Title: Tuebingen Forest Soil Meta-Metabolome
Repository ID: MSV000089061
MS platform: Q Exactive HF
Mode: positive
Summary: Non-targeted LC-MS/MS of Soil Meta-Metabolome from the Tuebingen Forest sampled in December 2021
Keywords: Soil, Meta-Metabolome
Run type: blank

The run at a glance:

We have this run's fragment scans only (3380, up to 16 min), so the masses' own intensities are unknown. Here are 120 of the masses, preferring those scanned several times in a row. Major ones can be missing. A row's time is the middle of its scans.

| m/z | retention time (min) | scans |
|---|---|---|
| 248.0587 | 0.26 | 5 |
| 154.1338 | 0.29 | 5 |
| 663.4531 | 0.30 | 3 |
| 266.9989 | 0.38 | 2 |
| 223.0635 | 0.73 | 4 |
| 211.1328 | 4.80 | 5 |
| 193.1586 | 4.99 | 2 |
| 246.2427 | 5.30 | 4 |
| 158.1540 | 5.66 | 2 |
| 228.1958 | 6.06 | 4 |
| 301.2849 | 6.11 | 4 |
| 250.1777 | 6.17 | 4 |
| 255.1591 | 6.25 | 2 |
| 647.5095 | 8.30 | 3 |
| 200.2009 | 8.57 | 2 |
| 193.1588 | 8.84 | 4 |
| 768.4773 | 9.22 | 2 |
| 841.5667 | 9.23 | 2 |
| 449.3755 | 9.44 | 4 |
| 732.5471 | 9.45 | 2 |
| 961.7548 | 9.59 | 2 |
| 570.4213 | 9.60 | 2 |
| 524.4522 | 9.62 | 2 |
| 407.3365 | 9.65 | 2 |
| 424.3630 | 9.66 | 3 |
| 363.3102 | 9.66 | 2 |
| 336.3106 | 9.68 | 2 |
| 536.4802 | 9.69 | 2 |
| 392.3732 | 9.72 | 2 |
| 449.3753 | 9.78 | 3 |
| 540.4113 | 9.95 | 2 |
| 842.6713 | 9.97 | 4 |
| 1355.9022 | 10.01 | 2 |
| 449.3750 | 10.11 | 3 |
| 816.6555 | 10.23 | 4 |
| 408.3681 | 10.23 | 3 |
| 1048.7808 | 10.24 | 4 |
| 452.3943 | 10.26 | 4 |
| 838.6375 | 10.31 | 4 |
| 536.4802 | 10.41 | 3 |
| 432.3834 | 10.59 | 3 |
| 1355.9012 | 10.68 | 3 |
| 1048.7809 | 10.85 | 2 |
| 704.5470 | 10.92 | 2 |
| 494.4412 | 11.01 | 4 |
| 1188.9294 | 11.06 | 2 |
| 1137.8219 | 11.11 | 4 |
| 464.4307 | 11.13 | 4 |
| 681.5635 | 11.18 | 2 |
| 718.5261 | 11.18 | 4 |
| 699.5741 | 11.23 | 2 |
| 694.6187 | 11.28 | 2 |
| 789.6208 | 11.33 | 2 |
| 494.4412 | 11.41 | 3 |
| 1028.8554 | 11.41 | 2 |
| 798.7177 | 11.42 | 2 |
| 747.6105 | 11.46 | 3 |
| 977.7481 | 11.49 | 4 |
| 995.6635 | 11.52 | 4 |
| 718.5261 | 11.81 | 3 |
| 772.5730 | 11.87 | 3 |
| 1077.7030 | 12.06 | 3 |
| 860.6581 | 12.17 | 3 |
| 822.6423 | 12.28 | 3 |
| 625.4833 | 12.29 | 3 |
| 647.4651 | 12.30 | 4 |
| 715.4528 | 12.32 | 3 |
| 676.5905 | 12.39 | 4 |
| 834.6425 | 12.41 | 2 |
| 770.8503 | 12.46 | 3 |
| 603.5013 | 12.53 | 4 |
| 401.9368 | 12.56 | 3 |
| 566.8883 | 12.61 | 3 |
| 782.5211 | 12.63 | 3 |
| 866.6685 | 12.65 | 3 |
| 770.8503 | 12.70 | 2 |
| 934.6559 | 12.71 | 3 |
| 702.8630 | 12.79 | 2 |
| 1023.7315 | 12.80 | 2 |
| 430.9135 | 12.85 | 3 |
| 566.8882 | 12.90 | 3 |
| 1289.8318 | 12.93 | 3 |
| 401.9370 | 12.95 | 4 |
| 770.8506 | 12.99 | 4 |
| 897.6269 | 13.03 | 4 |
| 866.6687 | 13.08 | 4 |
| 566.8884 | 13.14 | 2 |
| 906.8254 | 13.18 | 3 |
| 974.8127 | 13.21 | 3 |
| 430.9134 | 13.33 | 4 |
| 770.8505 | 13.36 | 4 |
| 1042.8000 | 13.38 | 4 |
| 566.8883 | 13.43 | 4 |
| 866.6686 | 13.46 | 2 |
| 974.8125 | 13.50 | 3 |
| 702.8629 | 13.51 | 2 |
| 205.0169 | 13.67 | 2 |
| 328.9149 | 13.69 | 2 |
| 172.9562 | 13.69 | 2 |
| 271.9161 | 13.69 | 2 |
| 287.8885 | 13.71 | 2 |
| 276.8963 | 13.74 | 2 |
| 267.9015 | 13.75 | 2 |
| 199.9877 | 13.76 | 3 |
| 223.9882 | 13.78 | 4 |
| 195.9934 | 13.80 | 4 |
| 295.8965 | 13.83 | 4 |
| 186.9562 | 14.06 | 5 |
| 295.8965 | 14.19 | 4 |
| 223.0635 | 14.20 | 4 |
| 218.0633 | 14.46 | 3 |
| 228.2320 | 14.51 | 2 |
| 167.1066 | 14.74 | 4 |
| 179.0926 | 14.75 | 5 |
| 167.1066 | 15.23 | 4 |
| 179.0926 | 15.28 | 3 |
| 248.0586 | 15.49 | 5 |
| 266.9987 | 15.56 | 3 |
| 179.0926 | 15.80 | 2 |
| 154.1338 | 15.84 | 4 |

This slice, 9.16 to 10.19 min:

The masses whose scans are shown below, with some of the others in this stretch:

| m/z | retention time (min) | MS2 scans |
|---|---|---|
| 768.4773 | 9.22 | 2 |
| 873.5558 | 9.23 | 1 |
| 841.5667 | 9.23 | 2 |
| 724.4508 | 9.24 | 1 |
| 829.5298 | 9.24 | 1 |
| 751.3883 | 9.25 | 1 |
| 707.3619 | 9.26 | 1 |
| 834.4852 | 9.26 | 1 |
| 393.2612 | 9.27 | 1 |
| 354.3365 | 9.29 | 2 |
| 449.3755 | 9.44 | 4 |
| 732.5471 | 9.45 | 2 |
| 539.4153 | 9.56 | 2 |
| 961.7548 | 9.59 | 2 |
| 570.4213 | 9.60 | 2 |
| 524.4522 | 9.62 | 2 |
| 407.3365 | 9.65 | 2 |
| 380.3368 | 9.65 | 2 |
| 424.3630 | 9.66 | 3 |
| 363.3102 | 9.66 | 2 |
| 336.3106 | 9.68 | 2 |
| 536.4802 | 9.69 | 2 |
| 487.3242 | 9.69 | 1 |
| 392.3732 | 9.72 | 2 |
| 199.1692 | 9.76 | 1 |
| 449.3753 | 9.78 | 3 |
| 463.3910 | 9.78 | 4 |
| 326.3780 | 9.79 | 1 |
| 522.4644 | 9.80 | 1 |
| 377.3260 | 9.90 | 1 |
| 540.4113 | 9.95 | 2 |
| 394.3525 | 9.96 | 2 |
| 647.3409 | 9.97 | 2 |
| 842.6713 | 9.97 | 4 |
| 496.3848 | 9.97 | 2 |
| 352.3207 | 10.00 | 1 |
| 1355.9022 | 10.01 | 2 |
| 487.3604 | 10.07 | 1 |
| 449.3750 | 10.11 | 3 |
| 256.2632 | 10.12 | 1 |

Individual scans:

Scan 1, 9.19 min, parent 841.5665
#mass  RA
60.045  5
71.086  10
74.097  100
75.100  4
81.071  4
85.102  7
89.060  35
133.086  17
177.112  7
Small ions: 133.086 C6H13O3+, 89.060 C4H9O2+, 85.102 C6H13+, 74.097 C4H12N+, 71.086 C5H11+. Possible markers: 133.086 (polyethylene glycol unit), 89.060 (polyethylene glycol unit). Formula: undetermined. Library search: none.

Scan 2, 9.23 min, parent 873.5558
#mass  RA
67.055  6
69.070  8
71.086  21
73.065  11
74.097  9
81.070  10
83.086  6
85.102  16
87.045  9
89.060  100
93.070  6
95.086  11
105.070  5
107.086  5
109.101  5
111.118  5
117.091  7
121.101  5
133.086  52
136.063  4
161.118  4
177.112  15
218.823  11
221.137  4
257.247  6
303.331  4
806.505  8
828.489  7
Small ions: 133.086 C6H13O3+, 95.086 C7H11+, 89.060 C4H9O2+, 85.102 C6H13+, 71.086 C5H11+. Possible markers: 133.086 (polyethylene glycol unit), 89.060 (polyethylene glycol unit). Formula: undetermined. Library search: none.

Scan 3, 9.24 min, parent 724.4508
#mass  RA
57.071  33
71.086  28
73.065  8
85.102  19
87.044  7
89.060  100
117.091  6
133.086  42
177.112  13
Assigned product ions: 177.112 C8H17O4+, 133.086 C6H13O3+, 89.060 C4H9O2+, 85.102 C6H13+, 71.086 C5H11+, 57.071 C4H9+. [M+NH4]+ of C32H66O14S; a weak lead is CCCCCCCCCCCCOCCOCCOCCOCCOCCOCCOCCOCCOCCOCCOS(=O)(=O)O or something close to it. Confidence 0.60. Class: Organic sulfuric acids and derivatives.

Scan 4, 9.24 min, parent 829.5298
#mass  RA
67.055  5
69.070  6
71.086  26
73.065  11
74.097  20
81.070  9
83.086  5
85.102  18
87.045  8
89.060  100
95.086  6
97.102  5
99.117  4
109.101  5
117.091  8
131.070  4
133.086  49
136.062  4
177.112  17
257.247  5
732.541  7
Small ions: 133.086 C6H13O3+, 89.060 C4H9O2+, 85.102 C6H13+, 74.097 C4H12N+, 71.086 C5H11+. Possible markers: 133.086 (polyethylene glycol unit), 89.060 (polyethylene glycol unit). Formula: undetermined. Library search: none.

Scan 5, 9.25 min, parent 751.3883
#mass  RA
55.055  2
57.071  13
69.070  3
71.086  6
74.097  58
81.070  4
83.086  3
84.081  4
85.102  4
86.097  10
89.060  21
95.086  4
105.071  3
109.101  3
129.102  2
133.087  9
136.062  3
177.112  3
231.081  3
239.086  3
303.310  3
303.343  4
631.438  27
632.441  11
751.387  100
Elutes with scan 3, and together they fit one molecule, C32H66O14S, as [M+NH4]+ there and [M+2Na-H]+ here. Without that clue: Small ions: 133.087 C6H13O3+, 89.060 C4H9O2+, 86.097 C5H12N+, 74.097 C4H12N+, 71.086 C5H11+. Possible markers: 133.087 (polyethylene glycol unit), 89.060 (polyethylene glycol unit), 86.097 (leucine or isoleucine immonium). Formula: undetermined. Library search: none.

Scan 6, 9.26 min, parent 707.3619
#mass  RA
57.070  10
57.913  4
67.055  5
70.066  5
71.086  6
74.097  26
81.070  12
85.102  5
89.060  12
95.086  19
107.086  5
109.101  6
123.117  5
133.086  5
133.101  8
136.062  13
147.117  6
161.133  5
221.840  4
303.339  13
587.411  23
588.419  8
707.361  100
Small ions: 136.062 C5H6N5+, 95.086 C7H11+, 89.060 C4H9O2+, 81.070 C6H9+, 74.097 C4H12N+. Possible markers: 136.062 (protonated adenine), 89.060 (polyethylene glycol unit). Formula: undetermined. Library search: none.

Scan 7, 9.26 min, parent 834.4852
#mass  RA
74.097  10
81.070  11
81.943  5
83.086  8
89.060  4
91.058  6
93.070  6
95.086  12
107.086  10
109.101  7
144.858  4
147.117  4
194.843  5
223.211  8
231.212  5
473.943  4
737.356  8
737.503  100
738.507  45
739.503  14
Small ions: 109.101 C8H13+, 107.086 C8H11+, 95.086 C7H11+, 83.086 C6H11+, 81.070 C6H9+. Formula: undetermined. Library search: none.

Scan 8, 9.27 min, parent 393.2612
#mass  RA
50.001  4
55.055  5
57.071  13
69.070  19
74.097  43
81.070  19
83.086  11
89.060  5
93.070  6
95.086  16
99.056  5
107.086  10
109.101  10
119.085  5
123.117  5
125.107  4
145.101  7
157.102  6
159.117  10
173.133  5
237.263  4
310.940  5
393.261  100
Ion formula probably C21H38NaO5+. Another ion of the same compound would help confirm this. Confidence 0.55.

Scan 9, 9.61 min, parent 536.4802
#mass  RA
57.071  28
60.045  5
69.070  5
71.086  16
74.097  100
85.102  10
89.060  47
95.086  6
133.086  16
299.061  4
Small ions: 133.086 C6H13O3+, 89.060 C4H9O2+, 74.097 C4H12N+, 71.086 C5H11+, 57.071 C4H9+. Possible markers: 133.086 (polyethylene glycol unit), 89.060 (polyethylene glycol unit). Formula: undetermined. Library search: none.

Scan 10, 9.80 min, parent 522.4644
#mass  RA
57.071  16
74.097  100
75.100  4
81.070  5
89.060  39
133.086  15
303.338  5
Small ions: 89.060 C4H9O2+, 74.097 C4H12N+, 57.071 C4H9+. Possible markers: 89.060 (polyethylene glycol unit). Formula: undetermined. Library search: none.

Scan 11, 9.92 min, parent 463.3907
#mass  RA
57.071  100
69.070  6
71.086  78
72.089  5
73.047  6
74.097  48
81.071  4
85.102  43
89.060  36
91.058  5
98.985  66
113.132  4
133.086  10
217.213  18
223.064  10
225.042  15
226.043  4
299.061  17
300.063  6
Peaks explained: 98.985 H4O4P+, 71.086 C5H11+, 57.071 C4H9+. Ion C26H56O4P+, likely [M+H]+ of C26H55O4P; structure open. Confidence 0.72.
Structure candidates for C26H55O4P [M+H]+, most likely first:
ditridecyl hydrogen phosphate, CCCCCCCCCCCCCOP(=O)(O)OCCCCCCCCCCCCC: 29%
bis(11-methyldodecyl) hydrogen phosphate, CC(C)CCCCCCCCCCOP(=O)(O)OCCCCCCCCCCC(C)C: 6%
other: 65%

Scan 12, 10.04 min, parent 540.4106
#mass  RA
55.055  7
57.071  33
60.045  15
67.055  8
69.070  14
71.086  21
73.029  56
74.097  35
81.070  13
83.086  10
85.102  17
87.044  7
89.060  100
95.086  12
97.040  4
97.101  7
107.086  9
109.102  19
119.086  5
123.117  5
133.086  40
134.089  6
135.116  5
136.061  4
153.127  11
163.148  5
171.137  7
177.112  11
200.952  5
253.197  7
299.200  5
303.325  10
Ion formula probably C27H58NO9+. This scan alone may not settle the call. Confidence 0.89.

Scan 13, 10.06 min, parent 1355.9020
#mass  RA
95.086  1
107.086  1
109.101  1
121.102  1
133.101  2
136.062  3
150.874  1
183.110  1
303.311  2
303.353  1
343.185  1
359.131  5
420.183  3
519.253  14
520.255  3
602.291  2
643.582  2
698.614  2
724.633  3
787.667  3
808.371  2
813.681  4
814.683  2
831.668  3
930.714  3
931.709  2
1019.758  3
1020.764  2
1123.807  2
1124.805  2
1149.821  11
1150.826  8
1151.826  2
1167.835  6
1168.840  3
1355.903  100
Small ions: 136.062 C5H6N5+, 133.101 C10H13+, 121.102 C9H13+, 109.101 C8H13+, 107.086 C8H11+. Possible markers: 136.062 (protonated adenine). Formula: undetermined. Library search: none.

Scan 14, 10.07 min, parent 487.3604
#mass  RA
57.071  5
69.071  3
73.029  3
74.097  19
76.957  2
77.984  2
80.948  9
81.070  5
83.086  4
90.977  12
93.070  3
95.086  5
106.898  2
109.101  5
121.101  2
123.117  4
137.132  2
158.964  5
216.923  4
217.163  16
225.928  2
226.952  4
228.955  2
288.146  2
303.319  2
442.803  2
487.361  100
Composition C25H52NaO7+; not identified further. Another ion of the same compound would help confirm this.

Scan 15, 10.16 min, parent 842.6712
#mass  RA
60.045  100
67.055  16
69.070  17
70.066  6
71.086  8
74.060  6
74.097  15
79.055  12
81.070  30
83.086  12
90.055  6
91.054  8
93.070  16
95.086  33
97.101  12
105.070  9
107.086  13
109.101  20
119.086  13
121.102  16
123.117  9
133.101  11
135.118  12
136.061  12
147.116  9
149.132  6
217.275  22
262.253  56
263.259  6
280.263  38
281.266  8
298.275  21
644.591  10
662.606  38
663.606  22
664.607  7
Assigned product ions: 262.253 C18H32N+, 95.086 C7H11+, 60.045 C2H6NO+. Tentatively the lipid HexCer 42:2;O4 (C48H91NO10, [M+H]+). Confidence 0.70.

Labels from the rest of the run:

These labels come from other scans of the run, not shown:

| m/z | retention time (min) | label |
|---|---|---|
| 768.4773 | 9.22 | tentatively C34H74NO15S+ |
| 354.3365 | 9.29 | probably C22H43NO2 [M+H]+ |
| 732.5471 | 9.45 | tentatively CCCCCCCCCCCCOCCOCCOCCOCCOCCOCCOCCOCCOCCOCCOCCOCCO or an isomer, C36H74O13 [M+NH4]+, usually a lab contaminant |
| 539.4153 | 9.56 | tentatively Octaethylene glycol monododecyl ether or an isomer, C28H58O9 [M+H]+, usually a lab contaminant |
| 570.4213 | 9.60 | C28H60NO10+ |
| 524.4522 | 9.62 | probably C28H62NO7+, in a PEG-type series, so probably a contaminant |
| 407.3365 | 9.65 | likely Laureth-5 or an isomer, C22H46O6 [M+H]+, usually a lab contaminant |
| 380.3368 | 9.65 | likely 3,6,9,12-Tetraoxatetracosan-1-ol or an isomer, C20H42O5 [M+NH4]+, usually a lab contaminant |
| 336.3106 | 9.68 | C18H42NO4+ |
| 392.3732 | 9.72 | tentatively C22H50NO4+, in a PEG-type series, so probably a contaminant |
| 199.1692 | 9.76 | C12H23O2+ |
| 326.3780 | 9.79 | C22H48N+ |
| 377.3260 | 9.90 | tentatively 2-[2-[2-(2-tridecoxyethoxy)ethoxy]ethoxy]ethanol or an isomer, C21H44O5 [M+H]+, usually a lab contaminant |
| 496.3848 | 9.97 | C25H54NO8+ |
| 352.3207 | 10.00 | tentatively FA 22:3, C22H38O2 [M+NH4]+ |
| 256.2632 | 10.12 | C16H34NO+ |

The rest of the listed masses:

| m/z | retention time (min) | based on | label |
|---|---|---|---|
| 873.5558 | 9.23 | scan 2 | unknown |
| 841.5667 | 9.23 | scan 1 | unknown |
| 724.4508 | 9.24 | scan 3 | tentatively CCCCCCCCCCCCOCCOCCOCCOCCOCCOCCOCCOCCOCCOCCOS(=O)(=O)O or an isomer, C32H66O14S [M+NH4]+, usually a lab contaminant |
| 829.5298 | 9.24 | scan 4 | unknown |
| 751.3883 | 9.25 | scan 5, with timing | probably [M+2Na-H]+ of the molecule that gives 724.4508 (C32H66O14S), usually a lab contaminant |
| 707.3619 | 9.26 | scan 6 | unknown |
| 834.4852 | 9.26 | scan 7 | unknown |
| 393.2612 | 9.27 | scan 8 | tentatively C21H38NaO5+ |
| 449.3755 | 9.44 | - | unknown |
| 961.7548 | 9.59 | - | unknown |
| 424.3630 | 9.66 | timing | probably [M+NH4]+ of the molecule that gives 407.3365 (likely Laureth-5 or an isomer), usually a lab contaminant |
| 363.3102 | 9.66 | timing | probably [M+H]+ of the molecule that gives 380.3368 (likely 3,6,9,12-Tetraoxatetracosan-1-ol or an isomer), usually a lab contaminant |
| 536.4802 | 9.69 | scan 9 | unknown |
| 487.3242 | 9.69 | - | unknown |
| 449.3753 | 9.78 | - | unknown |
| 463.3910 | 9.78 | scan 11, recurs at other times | probably C26H55O4P [M+H]+ (perhaps background, or a peak's tail) |
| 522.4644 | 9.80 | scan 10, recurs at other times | unknown (perhaps background, or a peak's tail) |
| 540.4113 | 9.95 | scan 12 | tentatively C27H58NO9+ |
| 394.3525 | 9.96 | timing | probably [M+NH4]+ of the molecule that gives 377.3260 (C21H44O5), usually a lab contaminant |
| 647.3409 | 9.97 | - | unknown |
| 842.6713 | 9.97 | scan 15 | tentatively HexCer 42:2;O4, C48H91NO10 [M+H]+ |
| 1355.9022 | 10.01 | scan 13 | unknown |
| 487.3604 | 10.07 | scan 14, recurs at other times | probably C25H52NaO7+ (perhaps background, or a peak's tail) |
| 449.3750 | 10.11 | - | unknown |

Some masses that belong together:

- At 9.24 min, 2 masses probably come from one molecule, tentatively CCCCCCCCCCCCOCCOCCOCCOCCOCCOCCOCCOCCOCCOCCOS(=O)(=O)O or an isomer (C32H66O14S), usually a lab contaminant: 724.4508 [M+NH4]+ and 751.3883 [M+2Na-H]+.
- At 9.65 min, 2 masses probably come from one molecule, likely Laureth-5 or an isomer (C22H46O6), usually a lab contaminant: 407.3365 [M+H]+ and 424.3630 [M+NH4]+.
- At 9.65 min, 2 masses probably come from one molecule, likely 3,6,9,12-Tetraoxatetracosan-1-ol or an isomer (C20H42O5), usually a lab contaminant: 380.3368 [M+NH4]+ and 363.3102 [M+H]+.
- At 9.90 min, 2 masses probably come from one molecule, tentatively 2-[2-[2-(2-tridecoxyethoxy)ethoxy]ethoxy]ethanol or an isomer (C21H44O5), usually a lab contaminant: 377.3260 [M+H]+ and 394.3525 [M+NH4]+.